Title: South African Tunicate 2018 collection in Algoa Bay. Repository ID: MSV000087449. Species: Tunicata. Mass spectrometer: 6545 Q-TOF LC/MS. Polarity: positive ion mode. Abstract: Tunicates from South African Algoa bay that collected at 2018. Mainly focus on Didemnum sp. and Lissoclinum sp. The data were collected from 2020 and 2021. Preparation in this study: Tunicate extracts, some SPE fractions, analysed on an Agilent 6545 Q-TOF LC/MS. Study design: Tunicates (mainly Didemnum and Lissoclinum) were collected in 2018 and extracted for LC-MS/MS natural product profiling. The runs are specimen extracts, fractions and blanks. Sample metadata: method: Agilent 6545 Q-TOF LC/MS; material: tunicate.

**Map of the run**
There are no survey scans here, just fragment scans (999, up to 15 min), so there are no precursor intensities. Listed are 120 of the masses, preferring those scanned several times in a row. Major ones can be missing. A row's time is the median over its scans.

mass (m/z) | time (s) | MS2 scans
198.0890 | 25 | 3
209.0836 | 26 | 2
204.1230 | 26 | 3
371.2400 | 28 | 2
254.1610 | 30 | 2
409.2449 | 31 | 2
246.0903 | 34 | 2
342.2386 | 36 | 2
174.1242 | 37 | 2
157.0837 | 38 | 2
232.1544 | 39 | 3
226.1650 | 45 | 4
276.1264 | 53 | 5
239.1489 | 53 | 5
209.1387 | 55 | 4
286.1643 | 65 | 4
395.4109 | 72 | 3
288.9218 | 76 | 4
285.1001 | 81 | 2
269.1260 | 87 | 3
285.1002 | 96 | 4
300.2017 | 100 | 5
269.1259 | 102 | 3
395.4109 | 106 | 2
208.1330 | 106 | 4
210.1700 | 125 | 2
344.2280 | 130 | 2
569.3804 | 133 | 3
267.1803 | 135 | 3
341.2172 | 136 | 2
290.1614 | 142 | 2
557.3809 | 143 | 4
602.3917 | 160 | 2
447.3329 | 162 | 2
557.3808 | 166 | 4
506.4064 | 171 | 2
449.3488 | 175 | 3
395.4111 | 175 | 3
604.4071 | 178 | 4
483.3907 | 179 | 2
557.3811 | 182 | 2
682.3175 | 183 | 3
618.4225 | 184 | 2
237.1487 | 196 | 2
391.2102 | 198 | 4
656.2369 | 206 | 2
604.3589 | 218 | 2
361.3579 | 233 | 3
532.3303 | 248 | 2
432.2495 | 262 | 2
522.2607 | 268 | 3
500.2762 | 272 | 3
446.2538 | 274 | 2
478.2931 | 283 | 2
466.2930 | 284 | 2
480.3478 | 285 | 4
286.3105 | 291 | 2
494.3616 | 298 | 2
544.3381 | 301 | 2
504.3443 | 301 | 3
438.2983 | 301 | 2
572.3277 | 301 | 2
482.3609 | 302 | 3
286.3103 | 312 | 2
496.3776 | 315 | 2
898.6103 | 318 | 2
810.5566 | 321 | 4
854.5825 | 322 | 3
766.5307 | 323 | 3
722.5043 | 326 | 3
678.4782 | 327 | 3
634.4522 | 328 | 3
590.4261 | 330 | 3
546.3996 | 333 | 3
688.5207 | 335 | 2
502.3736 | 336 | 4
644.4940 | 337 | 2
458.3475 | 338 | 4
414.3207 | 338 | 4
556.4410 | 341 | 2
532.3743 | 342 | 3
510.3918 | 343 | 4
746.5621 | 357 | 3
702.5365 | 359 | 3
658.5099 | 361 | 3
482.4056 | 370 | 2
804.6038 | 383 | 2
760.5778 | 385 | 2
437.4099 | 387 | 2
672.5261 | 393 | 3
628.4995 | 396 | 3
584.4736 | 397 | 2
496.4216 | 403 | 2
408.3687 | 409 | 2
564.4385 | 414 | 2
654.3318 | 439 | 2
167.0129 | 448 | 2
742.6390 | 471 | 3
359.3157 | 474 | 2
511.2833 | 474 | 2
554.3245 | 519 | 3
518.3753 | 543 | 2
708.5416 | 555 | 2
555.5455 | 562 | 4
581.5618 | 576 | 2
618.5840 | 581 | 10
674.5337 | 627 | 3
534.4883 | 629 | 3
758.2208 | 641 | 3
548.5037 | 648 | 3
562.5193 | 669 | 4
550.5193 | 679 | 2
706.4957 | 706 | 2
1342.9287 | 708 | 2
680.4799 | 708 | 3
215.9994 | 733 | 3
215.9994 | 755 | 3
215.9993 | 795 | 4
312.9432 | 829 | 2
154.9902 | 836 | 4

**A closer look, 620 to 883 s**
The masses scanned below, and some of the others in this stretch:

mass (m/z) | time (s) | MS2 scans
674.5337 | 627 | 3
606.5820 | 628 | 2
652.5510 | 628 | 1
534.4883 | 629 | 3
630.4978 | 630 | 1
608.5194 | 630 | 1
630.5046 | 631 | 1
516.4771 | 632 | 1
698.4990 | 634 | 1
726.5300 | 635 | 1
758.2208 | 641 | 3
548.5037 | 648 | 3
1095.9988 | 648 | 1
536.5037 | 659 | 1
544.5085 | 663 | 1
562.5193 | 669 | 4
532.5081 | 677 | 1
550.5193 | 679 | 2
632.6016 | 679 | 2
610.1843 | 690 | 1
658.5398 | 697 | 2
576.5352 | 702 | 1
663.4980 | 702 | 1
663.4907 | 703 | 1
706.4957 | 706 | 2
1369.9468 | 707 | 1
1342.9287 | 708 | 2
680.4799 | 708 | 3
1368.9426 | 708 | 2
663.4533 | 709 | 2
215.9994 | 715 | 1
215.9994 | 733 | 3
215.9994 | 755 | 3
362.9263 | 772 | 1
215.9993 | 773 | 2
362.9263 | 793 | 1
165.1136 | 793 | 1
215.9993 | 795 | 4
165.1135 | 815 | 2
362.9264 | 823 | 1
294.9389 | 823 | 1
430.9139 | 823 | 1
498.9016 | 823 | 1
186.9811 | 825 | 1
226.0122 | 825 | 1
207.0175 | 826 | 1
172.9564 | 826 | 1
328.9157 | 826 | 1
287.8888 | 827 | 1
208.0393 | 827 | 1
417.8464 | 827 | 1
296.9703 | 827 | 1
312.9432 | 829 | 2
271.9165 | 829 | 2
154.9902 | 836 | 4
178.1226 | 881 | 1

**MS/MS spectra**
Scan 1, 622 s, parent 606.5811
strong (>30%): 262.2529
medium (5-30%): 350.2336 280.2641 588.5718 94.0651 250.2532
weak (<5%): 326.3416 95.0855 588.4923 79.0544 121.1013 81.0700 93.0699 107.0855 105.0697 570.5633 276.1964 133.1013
A weak lead: Cer 39:2;O2, C39H75NO3, [M+H]+.
Fragment ions:
94.0651 C6H8N+
250.2532 C17H32N+
262.2529 C18H32N+
280.2641 C18H34NO+
326.3416 C21H44NO+
588.5718 C39H74NO2+ (loss of H2O)

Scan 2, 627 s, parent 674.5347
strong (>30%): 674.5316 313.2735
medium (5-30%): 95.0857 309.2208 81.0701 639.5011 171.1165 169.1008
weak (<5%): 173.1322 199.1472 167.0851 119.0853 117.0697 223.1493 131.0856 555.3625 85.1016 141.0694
The ion is C39H73NNaO6+. Another ion of the same compound would help confirm this.
Fragment ions:
81.0701 C6H9+
85.1016 C6H13+
95.0857 C7H11+
117.0697 C9H9+
119.0853 C9H11+
131.0856 C10H11+
141.0694 C11H9+
167.0851 C13H11+
169.1008 C13H13+
171.1165 C13H15+
173.1322 C13H17+
199.1472 C15H19+
309.2208 C22H29O+
313.2735 C19H37O3+
674.5316 C39H73NNaO6+ (precursor)

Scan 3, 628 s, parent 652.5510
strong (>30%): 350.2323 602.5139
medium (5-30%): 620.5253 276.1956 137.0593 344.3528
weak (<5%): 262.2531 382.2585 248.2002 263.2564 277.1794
The ion is C39H74NO6+.
Fragment ions:
137.0593 C8H9O2+
276.1956 C17H26NO2+
344.3528 C21H46NO2+
350.2323 C20H32NO4+
602.5139 C38H68NO4+
620.5253 C38H70NO5+ (loss of CH4O)

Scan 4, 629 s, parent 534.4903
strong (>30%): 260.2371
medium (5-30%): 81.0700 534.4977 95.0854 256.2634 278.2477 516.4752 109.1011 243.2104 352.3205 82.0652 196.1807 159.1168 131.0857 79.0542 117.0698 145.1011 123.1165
A weak lead: Cer 34:3;O2, C34H63NO3, [M+H]+.
Fragment ions:
79.0542 C6H7+
81.0700 C6H9+
82.0652 C5H8N+
95.0854 C7H11+
109.1011 C8H13+
117.0698 C9H9+
123.1165 C9H15+
131.0857 C10H11+
145.1011 C11H13+
159.1168 C12H15+
243.2104 C18H27+
256.2634 C16H34NO+
260.2371 C18H30N+
278.2477 C18H32NO+
352.3205 C22H42NO2+ (loss of C12H22O)

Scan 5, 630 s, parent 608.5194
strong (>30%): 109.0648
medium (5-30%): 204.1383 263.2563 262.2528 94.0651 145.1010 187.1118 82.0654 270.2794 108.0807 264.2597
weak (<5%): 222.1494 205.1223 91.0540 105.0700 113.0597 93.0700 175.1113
By mass alone: 145.1010 C11H13+, 109.0648 C7H9O+, 108.0807 C7H10N+, 94.0651 C6H8N+, 82.0654 C5H8N+.

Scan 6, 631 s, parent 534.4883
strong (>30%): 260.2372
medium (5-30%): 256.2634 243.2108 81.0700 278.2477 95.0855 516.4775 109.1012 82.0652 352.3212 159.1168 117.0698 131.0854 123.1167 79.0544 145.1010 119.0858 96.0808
A weak lead: Cer 34:3;O2, C34H63NO3, [M+H]+.
Fragment ions:
79.0544 C6H7+
81.0700 C6H9+
82.0652 C5H8N+
95.0855 C7H11+
96.0808 C6H10N+
109.1012 C8H13+
117.0698 C9H9+
119.0858 C9H11+
123.1167 C9H15+
131.0854 C10H11+
145.1010 C11H13+
159.1168 C12H15+
243.2108 C18H27+
256.2634 C16H34NO+
260.2372 C18H30N+
278.2477 C18H32NO+
352.3212 C22H42NO2+ (loss of C12H22O)
516.4775 C34H62NO2+ (loss of H2O)

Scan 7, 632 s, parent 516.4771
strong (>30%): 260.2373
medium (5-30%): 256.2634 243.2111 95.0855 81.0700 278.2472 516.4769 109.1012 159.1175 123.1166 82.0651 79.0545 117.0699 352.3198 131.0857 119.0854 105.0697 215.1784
Appears at about the same time as scan 4, and together they fit one molecule, C34H63NO3, as [M+H]+ there and [M+H-H2O]+ here. That would make the ion C34H62NO2+.
Fragment ions:
79.0545 C6H7+
81.0700 C6H9+
82.0651 C5H8N+
95.0855 C7H11+
105.0697 C8H9+
109.1012 C8H13+
117.0699 C9H9+
119.0854 C9H11+
123.1166 C9H15+
131.0857 C10H11+
159.1175 C12H15+
215.1784 C16H23+
243.2111 C18H27+
256.2634 C16H34NO+
260.2373 C18H30N+
278.2472 C18H32NO+
352.3198 C22H42NO2+ (loss of C12H20)
516.4769 C34H62NO2+ (precursor)

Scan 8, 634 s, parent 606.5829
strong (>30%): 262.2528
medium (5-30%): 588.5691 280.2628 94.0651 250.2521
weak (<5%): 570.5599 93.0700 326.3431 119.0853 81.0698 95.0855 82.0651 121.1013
A weak lead: Cer 39:2;O2, C39H75NO3, [M+H]+.
Fragment ions:
94.0651 C6H8N+
250.2521 C17H32N+
262.2528 C18H32N+
280.2628 C18H34NO+
570.5599 C39H72NO+ (loss of 2 H2O)
588.5691 C39H74NO2+ (loss of H2O)

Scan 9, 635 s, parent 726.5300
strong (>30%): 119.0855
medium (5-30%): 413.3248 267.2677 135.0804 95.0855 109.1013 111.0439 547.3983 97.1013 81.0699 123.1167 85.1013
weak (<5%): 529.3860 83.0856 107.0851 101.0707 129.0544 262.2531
Formula candidates: C44H72NO7+ 0.73. Top candidate: [M+H]+ of C44H71NO7. If C44H72NO7+: fragment formulas: 547.3983 C33H55O6+, 413.3248 C24H45O5+, 267.2677 C18H35O+, 135.0804 C9H11O+, 129.0544 C6H9O3+, 123.1167 C9H15+, 119.0855 C9H11+, 111.0439 C6H7O2+, 109.1013 C8H13+, 107.0851 C8H11+, 97.1013 C7H13+, 95.0855 C7H11+, 85.1013 C6H13+, 83.0856 C6H11+, 81.0699 C6H9+.

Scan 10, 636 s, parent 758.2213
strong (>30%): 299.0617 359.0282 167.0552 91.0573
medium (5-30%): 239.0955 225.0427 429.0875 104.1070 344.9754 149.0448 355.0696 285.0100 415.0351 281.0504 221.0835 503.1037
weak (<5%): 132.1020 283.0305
Reads as siloxane background ion.

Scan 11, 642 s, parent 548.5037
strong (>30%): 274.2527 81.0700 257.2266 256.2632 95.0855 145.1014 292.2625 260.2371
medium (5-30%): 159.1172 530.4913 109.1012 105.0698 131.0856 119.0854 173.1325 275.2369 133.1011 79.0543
A weak lead: Cer 35:3;O2, C35H65NO3, [M+H]+.
Fragment ions:
79.0543 C6H7+
81.0700 C6H9+
95.0855 C7H11+
105.0698 C8H9+
109.1012 C8H13+
119.0854 C9H11+
131.0856 C10H11+
133.1011 C10H13+
145.1014 C11H13+
159.1172 C12H15+
173.1325 C13H17+
256.2632 C16H34NO+
257.2266 C19H29+
260.2371 C18H30N+
274.2527 C19H32N+
275.2369 C19H31O+
292.2625 C19H34NO+
530.4913 C35H64NO2+ (loss of H2O)

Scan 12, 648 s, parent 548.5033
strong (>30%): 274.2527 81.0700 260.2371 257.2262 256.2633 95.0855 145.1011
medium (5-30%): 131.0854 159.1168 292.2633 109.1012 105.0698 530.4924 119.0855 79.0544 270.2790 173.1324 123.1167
A weak lead: Cer 35:3;O2, C35H65NO3, [M+H]+.
Fragment ions:
79.0544 C6H7+
81.0700 C6H9+
95.0855 C7H11+
105.0698 C8H9+
109.1012 C8H13+
119.0855 C9H11+
123.1167 C9H15+
131.0854 C10H11+
145.1011 C11H13+
159.1168 C12H15+
173.1324 C13H17+
256.2633 C16H34NO+
257.2262 C19H29+
260.2371 C18H30N+
270.2790 C17H36NO+
274.2527 C19H32N+
292.2633 C19H34NO+
530.4924 C35H64NO2+ (loss of H2O)

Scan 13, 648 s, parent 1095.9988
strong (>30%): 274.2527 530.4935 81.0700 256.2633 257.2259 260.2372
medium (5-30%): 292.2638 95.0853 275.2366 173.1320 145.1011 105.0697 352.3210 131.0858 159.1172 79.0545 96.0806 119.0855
Appears at about the same time as scan 11, and together they fit one molecule, C35H65NO3, as [M+H]+ there and [2M+H]+ here. That would make the ion C70H131N2O6+.
Fragment ions:
79.0545 C6H7+
81.0700 C6H9+
95.0853 C7H11+
96.0806 C6H10N+
105.0697 C8H9+
119.0855 C9H11+
131.0858 C10H11+
145.1011 C11H13+
159.1172 C12H15+
173.1320 C13H17+
256.2633 C16H34NO+
257.2259 C19H29+
260.2372 C18H30N+
274.2527 C19H32N+
275.2366 C19H31O+
292.2638 C19H34NO+
352.3210 C22H42NO2+

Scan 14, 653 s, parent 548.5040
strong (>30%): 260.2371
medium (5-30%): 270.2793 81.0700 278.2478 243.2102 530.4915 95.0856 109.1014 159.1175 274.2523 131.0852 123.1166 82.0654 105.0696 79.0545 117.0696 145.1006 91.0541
A weak lead: Cer 35:3;O2, C35H65NO3, [M+H]+.
Fragment ions:
79.0545 C6H7+
81.0700 C6H9+
82.0654 C5H8N+
91.0541 C7H7+
95.0856 C7H11+
105.0696 C8H9+
109.1014 C8H13+
117.0696 C9H9+
123.1166 C9H15+
131.0852 C10H11+
145.1006 C11H13+
159.1175 C12H15+
243.2102 C18H27+
260.2371 C18H30N+
270.2793 C17H36NO+
274.2523 C19H32N+
278.2478 C18H32NO+
530.4915 C35H64NO2+ (loss of H2O)

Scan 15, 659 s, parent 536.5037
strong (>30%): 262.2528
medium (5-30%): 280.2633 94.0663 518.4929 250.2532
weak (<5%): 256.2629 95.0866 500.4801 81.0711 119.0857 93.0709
C34H66NO3+; most likely C34H65NO3 as [M+H]+. No structure assigned.
Fragment ions:
250.2532 C17H32N+
262.2528 C18H32N+
280.2633 C18H34NO+
518.4929 C34H64NO2+ (loss of H2O)

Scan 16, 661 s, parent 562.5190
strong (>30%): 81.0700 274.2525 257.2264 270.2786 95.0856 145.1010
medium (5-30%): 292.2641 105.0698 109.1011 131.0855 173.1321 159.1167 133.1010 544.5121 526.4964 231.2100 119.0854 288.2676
[M+H]+ of Cer 36:3;O2, C36H67NO3.
Fragment ions:
81.0700 C6H9+
95.0856 C7H11+
105.0698 C8H9+
109.1011 C8H13+
119.0854 C9H11+
131.0855 C10H11+
133.1010 C10H13+
145.1010 C11H13+
159.1167 C12H15+
173.1321 C13H17+
231.2100 C17H27+
257.2264 C19H29+
270.2786 C17H36NO+
274.2525 C19H32N+
288.2676 C20H34N+
292.2641 C19H34NO+
526.4964 C36H64NO+ (loss of 2 H2O)

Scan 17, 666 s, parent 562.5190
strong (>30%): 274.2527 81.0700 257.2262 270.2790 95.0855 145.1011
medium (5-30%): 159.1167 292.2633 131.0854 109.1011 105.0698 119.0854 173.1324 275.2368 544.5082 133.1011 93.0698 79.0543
[M+H]+ of Cer 36:3;O2, C36H67NO3.
Fragment ions:
79.0543 C6H7+
81.0700 C6H9+
93.0698 C7H9+
95.0855 C7H11+
105.0698 C8H9+
109.1011 C8H13+
119.0854 C9H11+
131.0854 C10H11+
133.1011 C10H13+
145.1011 C11H13+
159.1167 C12H15+
173.1324 C13H17+
257.2262 C19H29+
270.2790 C17H36NO+
274.2527 C19H32N+
275.2368 C19H31O+
292.2633 C19H34NO+
544.5082 C36H66NO2+ (loss of H2O)

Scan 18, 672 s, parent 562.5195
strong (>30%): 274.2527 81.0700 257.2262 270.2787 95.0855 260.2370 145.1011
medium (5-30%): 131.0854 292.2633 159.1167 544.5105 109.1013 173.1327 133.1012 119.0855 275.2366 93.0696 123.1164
[M+H]+ of Cer 36:3;O2, C36H67NO3.
Fragment ions:
81.0700 C6H9+
93.0696 C7H9+
95.0855 C7H11+
109.1013 C8H13+
119.0855 C9H11+
123.1164 C9H15+
131.0854 C10H11+
133.1012 C10H13+
145.1011 C11H13+
159.1167 C12H15+
173.1327 C13H17+
257.2262 C19H29+
260.2370 C18H30N+
270.2787 C17H36NO+
274.2527 C19H32N+
275.2366 C19H31O+
292.2633 C19H34NO+
544.5105 C36H66NO2+ (loss of H2O)

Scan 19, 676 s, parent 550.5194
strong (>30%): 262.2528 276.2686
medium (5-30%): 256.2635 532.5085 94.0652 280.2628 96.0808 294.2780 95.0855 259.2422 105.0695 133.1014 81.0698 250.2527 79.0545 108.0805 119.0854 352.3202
C35H68NO3+; most likely C35H67NO3 as [M+H]+. No structure assigned.
Fragment ions:
79.0545 C6H7+
81.0698 C6H9+
94.0652 C6H8N+
95.0855 C7H11+
96.0808 C6H10N+
105.0695 C8H9+
108.0805 C7H10N+
119.0854 C9H11+
133.1014 C10H13+
250.2527 C17H32N+
256.2635 C16H34NO+
259.2422 C19H31+
262.2528 C18H32N+
276.2686 C19H34N+
280.2628 C18H34NO+
294.2780 C19H36NO+
352.3202 C22H42NO2+ (loss of C13H26O)
532.5085 C35H66NO2+ (loss of H2O)

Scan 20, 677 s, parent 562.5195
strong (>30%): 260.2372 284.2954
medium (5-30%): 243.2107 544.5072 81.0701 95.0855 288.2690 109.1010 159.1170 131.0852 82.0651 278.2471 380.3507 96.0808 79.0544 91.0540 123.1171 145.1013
A weak lead: Cer 36:3;O2, C36H67NO3, [M+H]+.
Fragment ions:
79.0544 C6H7+
81.0701 C6H9+
82.0651 C5H8N+
91.0540 C7H7+
95.0855 C7H11+
96.0808 C6H10N+
109.1010 C8H13+
123.1171 C9H15+
131.0852 C10H11+
145.1013 C11H13+
159.1170 C12H15+
243.2107 C18H27+
260.2372 C18H30N+
278.2471 C18H32NO+
284.2954 C18H38NO+
288.2690 C20H34N+
380.3507 C24H46NO2+ (loss of C12H22O)
544.5072 C36H66NO2+ (loss of H2O)

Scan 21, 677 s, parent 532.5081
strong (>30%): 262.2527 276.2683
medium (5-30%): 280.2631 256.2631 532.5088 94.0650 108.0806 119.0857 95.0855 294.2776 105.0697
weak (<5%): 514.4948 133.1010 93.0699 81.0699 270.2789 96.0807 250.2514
Appears at about the same time as scan 19, and the two masses fit one molecule, C35H67NO3, as [M+H]+ there and [M+H-H2O]+ here. The ion is then C35H66NO2+.
Fragment ions:
81.0699 C6H9+
93.0699 C7H9+
94.0650 C6H8N+
95.0855 C7H11+
105.0697 C8H9+
108.0806 C7H10N+
119.0857 C9H11+
133.1010 C10H13+
256.2631 C16H34NO+
262.2527 C18H32N+
270.2789 C17H36NO+
276.2683 C19H34N+
280.2631 C18H34NO+
532.5088 C35H66NO2+ (precursor)

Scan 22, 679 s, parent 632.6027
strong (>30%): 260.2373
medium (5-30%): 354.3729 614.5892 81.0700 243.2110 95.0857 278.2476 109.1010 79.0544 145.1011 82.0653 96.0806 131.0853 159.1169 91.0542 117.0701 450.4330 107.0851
By mass alone: 159.1169 C12H15+, 145.1011 C11H13+, 131.0853 C10H11+, 117.0701 C9H9+, 109.1010 C8H13+, 107.0851 C8H11+, 96.0806 C6H10N+, 95.0857 C7H11+, 91.0542 C7H7+, 82.0653 C5H8N+, 81.0700 C6H9+, 79.0544 C6H7+.

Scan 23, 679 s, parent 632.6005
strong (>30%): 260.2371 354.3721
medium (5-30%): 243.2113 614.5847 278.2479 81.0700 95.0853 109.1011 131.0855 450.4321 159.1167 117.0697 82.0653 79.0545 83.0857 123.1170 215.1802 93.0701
By mass alone: 159.1167 C12H15+, 131.0855 C10H11+, 123.1170 C9H15+, 117.0697 C9H9+, 109.1011 C8H13+, 95.0853 C7H11+, 93.0701 C7H9+, 83.0857 C6H11+, 82.0653 C5H8N+, 81.0700 C6H9+, 79.0545 C6H7+.

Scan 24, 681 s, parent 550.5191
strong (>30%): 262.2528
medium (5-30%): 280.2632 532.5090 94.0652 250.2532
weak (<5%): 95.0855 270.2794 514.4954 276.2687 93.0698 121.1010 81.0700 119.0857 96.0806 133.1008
C35H68NO3+; most likely C35H67NO3 as [M+H]+. No structure assigned.
Fragment ions:
94.0652 C6H8N+
250.2532 C17H32N+
262.2528 C18H32N+
280.2632 C18H34NO+
532.5090 C35H66NO2+ (loss of H2O)

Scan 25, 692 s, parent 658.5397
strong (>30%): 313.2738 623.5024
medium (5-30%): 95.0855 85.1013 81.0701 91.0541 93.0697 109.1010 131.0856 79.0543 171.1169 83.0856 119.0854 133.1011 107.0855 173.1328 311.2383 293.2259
Tentative: DG 16:0_22:6 (C41H68O5, [M+NH4]+). Class: diacylglycerol.
Fragment ions:
91.0541 C7H7+
93.0697 C7H9+
95.0855 C7H11+
107.0855 C8H11+
109.1010 C8H13+
119.0854 C9H11+
131.0856 C10H11+
133.1011 C10H13+
171.1169 C13H15+
173.1328 C13H17+
293.2259 C22H29+
313.2738 C19H37O3+

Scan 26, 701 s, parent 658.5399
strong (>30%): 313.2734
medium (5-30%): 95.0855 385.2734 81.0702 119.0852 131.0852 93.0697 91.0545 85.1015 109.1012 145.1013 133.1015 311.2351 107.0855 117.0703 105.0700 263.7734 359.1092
Level 3: C41H68O5 | [M+NH4]+ | DG 16:0_22:6 or isomer. Compound class: diacylglycerol.
Fragment ions:
91.0545 C7H7+
93.0697 C7H9+
95.0855 C7H11+
107.0855 C8H11+
109.1012 C8H13+
117.0703 C9H9+
119.0852 C9H11+
131.0852 C10H11+
133.1015 C10H13+
145.1013 C11H13+
313.2734 C19H37O3+
385.2734 C25H37O3+

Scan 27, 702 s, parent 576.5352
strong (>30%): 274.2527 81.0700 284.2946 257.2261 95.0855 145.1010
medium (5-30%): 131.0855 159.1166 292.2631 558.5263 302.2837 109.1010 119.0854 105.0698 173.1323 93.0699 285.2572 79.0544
C37H70NO3+; most likely C37H69NO3 as [M+H]+. No structure assigned.
Fragment ions:
79.0544 C6H7+
81.0700 C6H9+
93.0699 C7H9+
95.0855 C7H11+
105.0698 C8H9+
109.1010 C8H13+
119.0854 C9H11+
131.0855 C10H11+
145.1010 C11H13+
159.1166 C12H15+
173.1323 C13H17+
257.2261 C19H29+
274.2527 C19H32N+
284.2946 C18H38NO+
285.2572 C21H33+
292.2631 C19H34NO+
302.2837 C21H36N+
558.5263 C37H68NO2+ (loss of H2O)

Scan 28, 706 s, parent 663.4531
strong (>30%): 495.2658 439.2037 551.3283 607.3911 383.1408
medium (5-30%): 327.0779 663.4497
[M+H]+, C42H63O4P, CC(C)(C)c1ccc(OP(=O)(Oc2ccc(C(C)(C)C)cc2C(C)(C)C)Oc2ccc(C(C)(C)C)cc2C(C)(C)C)c(C(C)(C)C)c1, Tris(2,4-di-tert-butylphenyl)phosphate [level 2].
Fragment ions:
383.1408 C22H24O4P+
439.2037 C26H32O4P+
495.2658 C30H40O4P+ (loss of C12H24)
551.3283 C34H48O4P+ (loss of C8H16)
607.3911 C38H56O4P+ (loss of C4H8)
663.4497 C42H64O4P+ (precursor)

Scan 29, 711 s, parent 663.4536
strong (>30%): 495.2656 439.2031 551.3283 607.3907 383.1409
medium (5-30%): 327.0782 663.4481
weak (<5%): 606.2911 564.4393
[M+H]+, C42H63O4P, CC(C)(C)c1ccc(OP(=O)(Oc2ccc(C(C)(C)C)cc2C(C)(C)C)Oc2ccc(C(C)(C)C)cc2C(C)(C)C)c(C(C)(C)C)c1, Tris(2,4-di-tert-butylphenyl)phosphate [level 2].
Fragment ions:
383.1409 C22H24O4P+
439.2031 C26H32O4P+
495.2656 C30H40O4P+ (loss of C12H24)
551.3283 C34H48O4P+ (loss of C8H16)
607.3907 C38H56O4P+ (loss of C4H8)
663.4481 C42H64O4P+ (precursor)

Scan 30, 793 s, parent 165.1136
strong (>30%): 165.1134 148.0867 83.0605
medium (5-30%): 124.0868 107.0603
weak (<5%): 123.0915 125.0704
The ion is C8H13N4+.
Fragment ions:
83.0605 C4H7N2+ (loss of C4H6N2)
107.0603 C6H7N2+ (loss of C2H6N2)
123.0915 C7H11N2+ (loss of CH2N2)
124.0868 C6H10N3+ (loss of C2H3N)
148.0867 C8H10N3+ (loss of NH3)
165.1134 C8H13N4+ (precursor)

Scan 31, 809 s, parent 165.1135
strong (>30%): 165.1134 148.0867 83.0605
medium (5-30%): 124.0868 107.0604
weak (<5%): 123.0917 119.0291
The ion is C8H13N4+.
Fragment ions:
83.0605 C4H7N2+ (loss of C4H6N2)
107.0604 C6H7N2+ (loss of C2H6N2)
123.0917 C7H11N2+ (loss of CH2N2)
124.0868 C6H10N3+ (loss of C2H3N)
148.0867 C8H10N3+ (loss of NH3)
165.1134 C8H13N4+ (precursor)

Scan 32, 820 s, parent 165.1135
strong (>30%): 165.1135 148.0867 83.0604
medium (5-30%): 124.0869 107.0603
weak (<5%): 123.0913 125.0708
The ion is C8H13N4+.
Fragment ions:
83.0604 C4H7N2+ (loss of C4H6N2)
107.0603 C6H7N2+ (loss of C2H6N2)
123.0913 C7H11N2+ (loss of CH2N2)
124.0869 C6H10N3+ (loss of C2H3N)
148.0867 C8H10N3+ (loss of NH3)
165.1135 C8H13N4+ (precursor)

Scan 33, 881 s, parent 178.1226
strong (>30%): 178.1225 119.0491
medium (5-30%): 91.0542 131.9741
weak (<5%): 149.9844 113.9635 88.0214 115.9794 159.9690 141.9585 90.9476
The ion is C11H16NO+.
Structure candidates for C11H16NO [M]+, most likely first:
[(E)-2-(4-hydroxyphenyl)ethenyl]-trimethylazanium, C[N+](C)(C)C=Cc1ccc(O)cc1 0.12
trimethyl(phenacyl)azanium, C[N+](C)(C)CC(=O)c1ccccc1 0.10
trimethyl-(4-methylbenzoyl)azanium, Cc1ccc(C(=O)[N+](C)(C)C)cc1 0.06
(2-formylphenyl)methyl-trimethylazanium, C[N+](C)(C)Cc1ccccc1C=O 0.05
none of these 0.67
Fragment ions:
91.0542 C7H7+ (loss of C4H9NO)
119.0491 C8H7O+ (loss of C3H9N)
178.1225 C11H16NO+ (precursor)

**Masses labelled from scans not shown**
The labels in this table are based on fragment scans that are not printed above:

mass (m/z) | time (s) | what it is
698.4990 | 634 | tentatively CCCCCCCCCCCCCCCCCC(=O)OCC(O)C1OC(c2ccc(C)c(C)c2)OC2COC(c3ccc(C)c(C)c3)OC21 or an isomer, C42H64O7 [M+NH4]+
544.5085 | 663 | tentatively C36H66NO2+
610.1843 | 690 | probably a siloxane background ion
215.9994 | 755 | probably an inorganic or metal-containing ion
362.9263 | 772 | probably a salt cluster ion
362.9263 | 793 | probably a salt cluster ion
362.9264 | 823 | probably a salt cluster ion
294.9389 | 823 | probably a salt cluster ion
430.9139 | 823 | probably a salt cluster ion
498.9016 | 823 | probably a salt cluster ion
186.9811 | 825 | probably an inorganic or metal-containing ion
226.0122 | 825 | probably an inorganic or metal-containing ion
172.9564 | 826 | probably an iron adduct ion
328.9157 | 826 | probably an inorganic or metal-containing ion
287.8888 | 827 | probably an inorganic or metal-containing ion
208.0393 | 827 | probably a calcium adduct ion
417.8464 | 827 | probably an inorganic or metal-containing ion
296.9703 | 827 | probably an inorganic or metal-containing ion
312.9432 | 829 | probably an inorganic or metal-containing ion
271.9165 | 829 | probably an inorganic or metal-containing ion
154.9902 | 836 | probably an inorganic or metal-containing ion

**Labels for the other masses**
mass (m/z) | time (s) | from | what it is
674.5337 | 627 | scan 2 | probably C39H73NNaO6+
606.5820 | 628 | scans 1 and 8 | tentatively Cer 39:2;O2, C39H75NO3 [M+H]+
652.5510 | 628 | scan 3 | C39H74NO6+
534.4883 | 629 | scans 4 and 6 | tentatively Cer 34:3;O2, C34H63NO3 [M+H]+
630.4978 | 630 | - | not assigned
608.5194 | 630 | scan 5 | not assigned
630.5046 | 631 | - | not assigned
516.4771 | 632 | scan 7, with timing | probably [M+H-H2O]+ of the molecule that gives 534.4883 (tentatively Cer 34:3;O2)
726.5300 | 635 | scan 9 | not assigned
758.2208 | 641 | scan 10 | probably a siloxane background ion
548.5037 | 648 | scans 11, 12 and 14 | tentatively Cer 35:3;O2, C35H65NO3 [M+H]+
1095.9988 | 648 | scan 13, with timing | probably [2M+H]+ of the molecule that gives 548.5037 (tentatively Cer 35:3;O2)
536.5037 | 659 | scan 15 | probably C34H65NO3 [M+H]+
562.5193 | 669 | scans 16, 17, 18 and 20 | Cer 36:3;O2, C36H67NO3 [M+H]+
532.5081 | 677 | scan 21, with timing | probably [M+H-H2O]+ of the molecule that gives 550.5193 (C35H67NO3)
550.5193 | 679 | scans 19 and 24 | probably C35H67NO3 [M+H]+
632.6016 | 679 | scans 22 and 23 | not assigned
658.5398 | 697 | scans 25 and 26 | tentatively DG 16:0_22:6 or an isomer, C41H68O5 [M+NH4]+
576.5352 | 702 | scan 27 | probably C37H69NO3 [M+H]+
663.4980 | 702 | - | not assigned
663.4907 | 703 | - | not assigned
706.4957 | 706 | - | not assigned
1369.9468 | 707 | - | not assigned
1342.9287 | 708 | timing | probably [2M+NH4]+ of the molecule that gives 663.4533 (putatively Tris(2,4-di-tert-butylphenyl)phosphate), usually a lab contaminant
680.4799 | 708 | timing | probably [M+NH4]+ of the molecule that gives 663.4533 (putatively Tris(2,4-di-tert-butylphenyl)phosphate), usually a lab contaminant
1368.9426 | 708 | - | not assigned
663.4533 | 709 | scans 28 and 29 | putatively Tris(2,4-di-tert-butylphenyl)phosphate, C42H63O4P [M+H]+, usually a lab contaminant
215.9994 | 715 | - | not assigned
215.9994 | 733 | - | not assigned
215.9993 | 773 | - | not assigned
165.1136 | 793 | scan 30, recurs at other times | C8H13N4+ (perhaps background, or a peak's tail)
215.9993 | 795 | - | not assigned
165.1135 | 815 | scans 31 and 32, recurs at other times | C8H13N4+ (perhaps background, or a peak's tail)
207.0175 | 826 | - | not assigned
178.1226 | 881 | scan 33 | C11H16NO+

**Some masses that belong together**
- At 629 s, 2 masses probably come from one molecule, tentatively Cer 34:3;O2 (C34H63NO3): 534.4883 [M+H]+ and 516.4771 [M+H-H2O]+.
- At 648 s, 2 masses probably come from one molecule, tentatively Cer 35:3;O2 (C35H65NO3): 548.5037 [M+H]+ and 1095.9988 [2M+H]+.
- At 679 s, 2 masses probably come from one molecule, C35H67NO3: 550.5193 [M+H]+ and 532.5081 [M+H-H2O]+.
- At 709 s, 3 masses probably come from one molecule, putatively Tris(2,4-di-tert-butylphenyl)phosphate (C42H63O4P), usually a lab contaminant: 663.4533 [M+H]+, 680.4799 [M+NH4]+ and 1342.9287 [2M+NH4]+.